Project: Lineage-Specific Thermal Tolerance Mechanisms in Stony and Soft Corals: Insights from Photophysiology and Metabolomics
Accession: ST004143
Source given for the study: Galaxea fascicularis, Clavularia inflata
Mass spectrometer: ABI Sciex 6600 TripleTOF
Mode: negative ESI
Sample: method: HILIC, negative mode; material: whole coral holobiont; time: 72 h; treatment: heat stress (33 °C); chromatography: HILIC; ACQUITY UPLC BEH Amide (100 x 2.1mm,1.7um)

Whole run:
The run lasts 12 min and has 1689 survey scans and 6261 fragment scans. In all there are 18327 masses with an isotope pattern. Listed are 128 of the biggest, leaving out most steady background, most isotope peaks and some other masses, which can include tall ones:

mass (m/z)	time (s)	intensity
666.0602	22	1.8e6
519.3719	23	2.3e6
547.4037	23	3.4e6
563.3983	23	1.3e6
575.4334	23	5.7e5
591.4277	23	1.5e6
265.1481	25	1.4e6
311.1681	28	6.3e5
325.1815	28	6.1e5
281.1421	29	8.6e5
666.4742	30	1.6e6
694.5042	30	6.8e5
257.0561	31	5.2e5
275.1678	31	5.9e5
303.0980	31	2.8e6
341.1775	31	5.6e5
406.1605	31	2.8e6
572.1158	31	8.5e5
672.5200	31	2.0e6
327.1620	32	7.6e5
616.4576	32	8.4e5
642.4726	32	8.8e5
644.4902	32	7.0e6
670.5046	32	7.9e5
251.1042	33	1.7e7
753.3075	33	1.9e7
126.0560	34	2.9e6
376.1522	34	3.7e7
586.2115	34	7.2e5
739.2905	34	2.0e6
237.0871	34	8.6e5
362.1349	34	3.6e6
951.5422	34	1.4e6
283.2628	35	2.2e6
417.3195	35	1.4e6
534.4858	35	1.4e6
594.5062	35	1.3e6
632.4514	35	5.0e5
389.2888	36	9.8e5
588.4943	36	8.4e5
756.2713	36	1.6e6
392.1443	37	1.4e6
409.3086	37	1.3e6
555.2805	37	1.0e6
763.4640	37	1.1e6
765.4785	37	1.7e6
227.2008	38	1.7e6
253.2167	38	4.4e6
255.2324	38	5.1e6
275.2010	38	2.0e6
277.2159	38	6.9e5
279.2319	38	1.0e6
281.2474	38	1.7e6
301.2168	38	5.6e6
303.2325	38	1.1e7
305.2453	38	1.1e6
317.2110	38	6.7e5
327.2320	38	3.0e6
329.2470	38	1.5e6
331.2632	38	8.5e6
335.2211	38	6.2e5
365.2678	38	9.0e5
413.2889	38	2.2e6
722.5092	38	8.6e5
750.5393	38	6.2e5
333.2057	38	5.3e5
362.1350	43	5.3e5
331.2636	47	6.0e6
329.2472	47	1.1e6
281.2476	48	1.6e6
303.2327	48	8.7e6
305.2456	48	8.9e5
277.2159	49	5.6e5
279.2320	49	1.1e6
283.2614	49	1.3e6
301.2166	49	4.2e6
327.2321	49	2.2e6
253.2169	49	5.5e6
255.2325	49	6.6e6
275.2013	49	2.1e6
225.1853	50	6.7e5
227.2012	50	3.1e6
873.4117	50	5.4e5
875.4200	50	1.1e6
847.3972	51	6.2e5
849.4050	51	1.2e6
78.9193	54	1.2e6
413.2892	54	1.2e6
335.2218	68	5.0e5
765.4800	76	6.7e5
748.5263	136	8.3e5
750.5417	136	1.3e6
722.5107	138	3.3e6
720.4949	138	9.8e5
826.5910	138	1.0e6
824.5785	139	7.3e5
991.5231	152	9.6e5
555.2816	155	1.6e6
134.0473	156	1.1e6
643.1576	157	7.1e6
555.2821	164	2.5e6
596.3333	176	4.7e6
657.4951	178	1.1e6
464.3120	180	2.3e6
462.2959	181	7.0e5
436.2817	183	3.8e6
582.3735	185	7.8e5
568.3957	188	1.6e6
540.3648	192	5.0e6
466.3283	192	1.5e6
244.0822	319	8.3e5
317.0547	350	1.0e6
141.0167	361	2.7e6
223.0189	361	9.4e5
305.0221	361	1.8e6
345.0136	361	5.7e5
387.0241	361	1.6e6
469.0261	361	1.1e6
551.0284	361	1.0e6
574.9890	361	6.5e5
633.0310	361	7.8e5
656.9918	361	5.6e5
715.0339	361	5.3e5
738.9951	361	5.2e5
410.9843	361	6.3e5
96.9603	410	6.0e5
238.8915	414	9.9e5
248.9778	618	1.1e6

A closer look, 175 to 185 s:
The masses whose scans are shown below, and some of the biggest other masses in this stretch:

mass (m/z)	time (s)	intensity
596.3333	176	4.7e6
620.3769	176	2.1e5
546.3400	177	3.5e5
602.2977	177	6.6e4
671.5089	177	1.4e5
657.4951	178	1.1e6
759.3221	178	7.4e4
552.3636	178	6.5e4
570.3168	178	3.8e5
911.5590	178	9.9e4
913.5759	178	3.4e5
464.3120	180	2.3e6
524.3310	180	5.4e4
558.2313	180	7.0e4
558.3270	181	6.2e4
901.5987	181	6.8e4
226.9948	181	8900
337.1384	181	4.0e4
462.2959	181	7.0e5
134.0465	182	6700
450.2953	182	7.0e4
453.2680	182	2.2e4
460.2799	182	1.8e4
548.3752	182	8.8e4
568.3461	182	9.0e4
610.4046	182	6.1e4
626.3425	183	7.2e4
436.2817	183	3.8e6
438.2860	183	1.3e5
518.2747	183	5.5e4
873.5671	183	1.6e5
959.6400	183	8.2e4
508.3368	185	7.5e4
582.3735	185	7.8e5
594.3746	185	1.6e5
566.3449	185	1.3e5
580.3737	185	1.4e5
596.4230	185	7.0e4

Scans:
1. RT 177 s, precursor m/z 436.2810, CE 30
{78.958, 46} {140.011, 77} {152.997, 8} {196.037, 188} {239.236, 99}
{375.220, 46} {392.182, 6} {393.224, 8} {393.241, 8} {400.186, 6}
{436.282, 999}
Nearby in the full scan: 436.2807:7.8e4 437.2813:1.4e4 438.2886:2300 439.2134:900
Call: Composition C21H43NO6P-; not identified further.
Peak formulas, by exact mass:
- 436.282 C21H43NO6P- precursor
- 393.241 C19H38O6P- (C2H5N lost)
- 196.037 C5H11NO5P-
- 140.011 C2H7NO4P-
- 78.958 O3P-

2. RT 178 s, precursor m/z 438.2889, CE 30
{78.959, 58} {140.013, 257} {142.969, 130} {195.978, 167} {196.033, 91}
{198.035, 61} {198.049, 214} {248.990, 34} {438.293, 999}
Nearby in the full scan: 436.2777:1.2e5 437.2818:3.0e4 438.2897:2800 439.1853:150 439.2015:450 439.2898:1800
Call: Tentative composition C21H43NO6P-. What was isolated is the M+2 isotope of that ion.

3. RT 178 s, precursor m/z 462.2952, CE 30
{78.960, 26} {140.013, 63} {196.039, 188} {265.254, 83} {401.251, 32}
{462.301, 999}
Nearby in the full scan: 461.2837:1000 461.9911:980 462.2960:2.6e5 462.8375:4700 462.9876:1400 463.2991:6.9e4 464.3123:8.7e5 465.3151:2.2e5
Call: Composition C23H45NO6P-; not identified further.

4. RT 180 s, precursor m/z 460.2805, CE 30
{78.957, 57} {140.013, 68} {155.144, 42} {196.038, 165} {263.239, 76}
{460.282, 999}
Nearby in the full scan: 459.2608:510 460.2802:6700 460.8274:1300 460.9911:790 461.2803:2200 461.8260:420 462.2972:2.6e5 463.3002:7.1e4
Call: Composition C23H43NO6P-; not identified further.
Peak formulas, by exact mass:
- 460.282 C23H43NO6P- precursor
- 263.239 C18H31O- (C5H12NO5P lost)
- 196.038 C5H11NO5P-
- 155.144 C10H19O-

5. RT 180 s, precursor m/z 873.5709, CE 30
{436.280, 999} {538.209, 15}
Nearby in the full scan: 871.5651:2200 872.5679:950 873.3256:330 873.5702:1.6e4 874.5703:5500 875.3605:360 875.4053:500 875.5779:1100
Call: Composition C42H87N2O12P2-; not identified further. This ion alone may not settle the call.
Peak formulas, by exact mass:
- 436.280 C21H43NO6P-

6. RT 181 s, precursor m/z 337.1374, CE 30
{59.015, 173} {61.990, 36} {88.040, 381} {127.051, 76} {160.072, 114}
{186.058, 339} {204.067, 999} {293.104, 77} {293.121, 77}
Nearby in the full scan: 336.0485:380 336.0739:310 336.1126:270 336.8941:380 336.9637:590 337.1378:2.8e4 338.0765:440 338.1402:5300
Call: Ion C16H21N2O6-, likely [M-H]- of C16H22N2O6; structure open. Likely class: Carboxylic acids and derivatives. A better scan would help confirm this.
Peak formulas, by exact mass:
- 293.104 C15H17O6- (CH4N2 lost)
- 204.067 C11H10NO3- (C5H11NO3 lost)
- 127.051 C5H7N2O2-
- 88.040 C3H6NO2-
Possible structures for C16H22N2O6 [M-H]- (probability):
- CC(NC(=O)C(NC(=O)C(O)Cc1ccccc1)C(C)O)C(=O)O (in silico) (17%)
- not listed (83%)

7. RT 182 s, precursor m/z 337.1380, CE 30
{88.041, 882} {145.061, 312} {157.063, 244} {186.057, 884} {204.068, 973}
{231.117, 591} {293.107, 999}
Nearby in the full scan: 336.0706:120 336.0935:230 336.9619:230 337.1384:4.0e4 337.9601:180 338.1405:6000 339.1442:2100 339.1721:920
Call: Ion C16H21N2O6-, likely [M-H]- of C16H22N2O6; structure open.

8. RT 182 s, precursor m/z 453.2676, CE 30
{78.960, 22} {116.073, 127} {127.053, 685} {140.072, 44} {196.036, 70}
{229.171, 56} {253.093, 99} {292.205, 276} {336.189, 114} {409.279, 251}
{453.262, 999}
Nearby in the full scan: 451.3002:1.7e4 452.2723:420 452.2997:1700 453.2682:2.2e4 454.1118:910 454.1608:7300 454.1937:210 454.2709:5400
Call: Mass differences fit CO2 to 409.279. Low-mass fragments fit 140.072 C7H10NO2-. No formula scored well. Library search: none.

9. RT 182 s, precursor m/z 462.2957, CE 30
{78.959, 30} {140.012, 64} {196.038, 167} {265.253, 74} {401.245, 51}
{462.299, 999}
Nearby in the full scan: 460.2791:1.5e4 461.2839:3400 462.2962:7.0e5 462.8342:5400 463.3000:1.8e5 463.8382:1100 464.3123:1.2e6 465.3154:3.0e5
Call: Composition C23H45NO6P-; not identified further.
Peak formulas, by exact mass:
- 462.299 C23H45NO6P- precursor
- 401.245 C21H38O5P- (C2H7NO lost)
- 265.253 C18H33O- (C5H12NO5P lost)
- 196.038 C5H11NO5P-
- 140.012 C2H7NO4P-
- 78.959 O3P-

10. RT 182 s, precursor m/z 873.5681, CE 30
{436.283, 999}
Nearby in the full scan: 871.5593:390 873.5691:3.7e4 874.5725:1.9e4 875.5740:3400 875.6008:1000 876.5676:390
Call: Probably LPE O-16:1, C21H44NO6P, as [2M-H]-. This ion alone may not settle the call.

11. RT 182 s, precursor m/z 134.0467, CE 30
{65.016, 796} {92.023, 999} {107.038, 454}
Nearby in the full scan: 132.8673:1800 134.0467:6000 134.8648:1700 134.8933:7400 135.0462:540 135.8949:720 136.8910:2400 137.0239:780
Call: Composition C5H4N5-; not identified further. A better scan would help confirm this.

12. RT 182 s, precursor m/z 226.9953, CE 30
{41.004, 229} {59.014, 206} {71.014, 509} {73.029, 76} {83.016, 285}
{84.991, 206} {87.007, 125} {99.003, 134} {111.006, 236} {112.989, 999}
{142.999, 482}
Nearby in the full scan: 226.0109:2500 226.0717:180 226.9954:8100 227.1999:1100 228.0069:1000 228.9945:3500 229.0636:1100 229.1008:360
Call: Low-mass fragments fit 142.999 C5H3O5-, 73.029 C3H5O2-, 71.014 C3H3O2-, 59.014 C2H3O2-, 41.004 C2HO-. No formula scored well. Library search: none.

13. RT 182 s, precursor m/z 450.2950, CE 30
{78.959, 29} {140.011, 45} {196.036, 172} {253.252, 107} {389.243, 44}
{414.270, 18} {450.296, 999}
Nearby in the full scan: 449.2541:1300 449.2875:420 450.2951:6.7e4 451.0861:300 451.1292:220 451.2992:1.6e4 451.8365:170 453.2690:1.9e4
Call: Tentative composition C22H45NO6P-. A better scan would help confirm this.

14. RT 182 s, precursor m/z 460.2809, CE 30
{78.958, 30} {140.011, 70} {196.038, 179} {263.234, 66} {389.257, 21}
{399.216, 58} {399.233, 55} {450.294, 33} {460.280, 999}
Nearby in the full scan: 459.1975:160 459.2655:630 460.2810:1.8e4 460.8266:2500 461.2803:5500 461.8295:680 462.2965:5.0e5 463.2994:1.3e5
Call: Composition C23H43NO6P-; not identified further.
Peak formulas, by exact mass:
- 460.280 C23H43NO6P- precursor
- 399.216 C20H34NO5P-•
- 196.038 C5H11NO5P-
- 140.011 C2H7NO4P-

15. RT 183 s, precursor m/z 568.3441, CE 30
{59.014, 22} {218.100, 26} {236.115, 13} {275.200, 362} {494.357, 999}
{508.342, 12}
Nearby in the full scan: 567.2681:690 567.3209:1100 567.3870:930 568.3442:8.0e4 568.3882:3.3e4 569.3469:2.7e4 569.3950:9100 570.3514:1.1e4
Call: Formula candidates: C34H50NO4S- 0.34. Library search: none.

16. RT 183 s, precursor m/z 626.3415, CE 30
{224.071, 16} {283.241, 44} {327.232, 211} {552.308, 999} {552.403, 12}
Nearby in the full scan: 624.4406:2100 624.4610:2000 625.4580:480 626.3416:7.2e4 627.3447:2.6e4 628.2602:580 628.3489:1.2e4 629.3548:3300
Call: Probably LPC 22:6, C30H50NO7P, as [M+CH3COO]-. A better scan would help confirm this.
Peak formulas, by exact mass:
- 552.308 C29H47NO7P- (C3H6O2 lost)
- 327.232 C22H31O2-
- 283.241 C21H31-

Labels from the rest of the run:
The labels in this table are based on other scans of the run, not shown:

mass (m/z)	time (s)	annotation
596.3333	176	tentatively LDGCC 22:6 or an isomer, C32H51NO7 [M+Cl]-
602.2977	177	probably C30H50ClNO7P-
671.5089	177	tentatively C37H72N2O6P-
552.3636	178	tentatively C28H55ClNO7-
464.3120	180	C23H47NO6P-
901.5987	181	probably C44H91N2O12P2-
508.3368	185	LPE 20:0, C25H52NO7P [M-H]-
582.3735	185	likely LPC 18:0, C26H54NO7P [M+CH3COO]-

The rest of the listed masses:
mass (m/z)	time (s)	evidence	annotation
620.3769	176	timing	probably [M+CH3COO]- of the molecule that gives 596.3333 (tentatively LDGCC 22:6 or an isomer)
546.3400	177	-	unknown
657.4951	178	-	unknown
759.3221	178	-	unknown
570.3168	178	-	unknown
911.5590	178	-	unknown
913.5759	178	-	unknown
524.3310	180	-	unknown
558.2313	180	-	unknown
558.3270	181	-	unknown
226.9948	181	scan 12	unknown
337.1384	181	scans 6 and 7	probably C16H22N2O6 [M-H]-
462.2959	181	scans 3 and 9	probably C23H45NO6P-
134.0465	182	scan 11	probably C5H4N5-
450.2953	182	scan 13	tentatively C22H45NO6P-, which with 453.2680 fits [M+CH3COO]- of C20H42NO4P
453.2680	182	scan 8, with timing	probably [M+NO3]- of the molecule that gives 450.2953 (tentatively C20H42NO4P)
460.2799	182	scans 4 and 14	C23H43NO6P-
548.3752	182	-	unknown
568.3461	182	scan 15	unknown
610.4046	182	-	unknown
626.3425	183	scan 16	likely LPC 22:6, C30H50NO7P [M+CH3COO]-
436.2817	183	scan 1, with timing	probably [M-H]- of the molecule that gives 873.5671 (likely LPE O-16:1)
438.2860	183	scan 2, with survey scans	probably an isotope peak of 436.2817
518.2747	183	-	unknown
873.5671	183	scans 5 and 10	likely LPE O-16:1, C21H44NO6P [2M-H]-
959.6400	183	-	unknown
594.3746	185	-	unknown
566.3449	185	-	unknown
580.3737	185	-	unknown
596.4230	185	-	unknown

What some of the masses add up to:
- At 176 s, 2 masses probably come from one molecule, tentatively LDGCC 22:6 or an isomer (C32H51NO7): 596.3333 [M+Cl]- and 620.3769 [M+CH3COO]-.
- At 182 s, 2 masses probably come from one molecule, C20H42NO4P: 450.2953 [M+CH3COO]- and 453.2680 [M+NO3]-.
- At 183 s, 2 masses probably come from one molecule, likely LPE O-16:1 (C21H44NO6P): 873.5671 [2M-H]- and 436.2817 [M-H]-.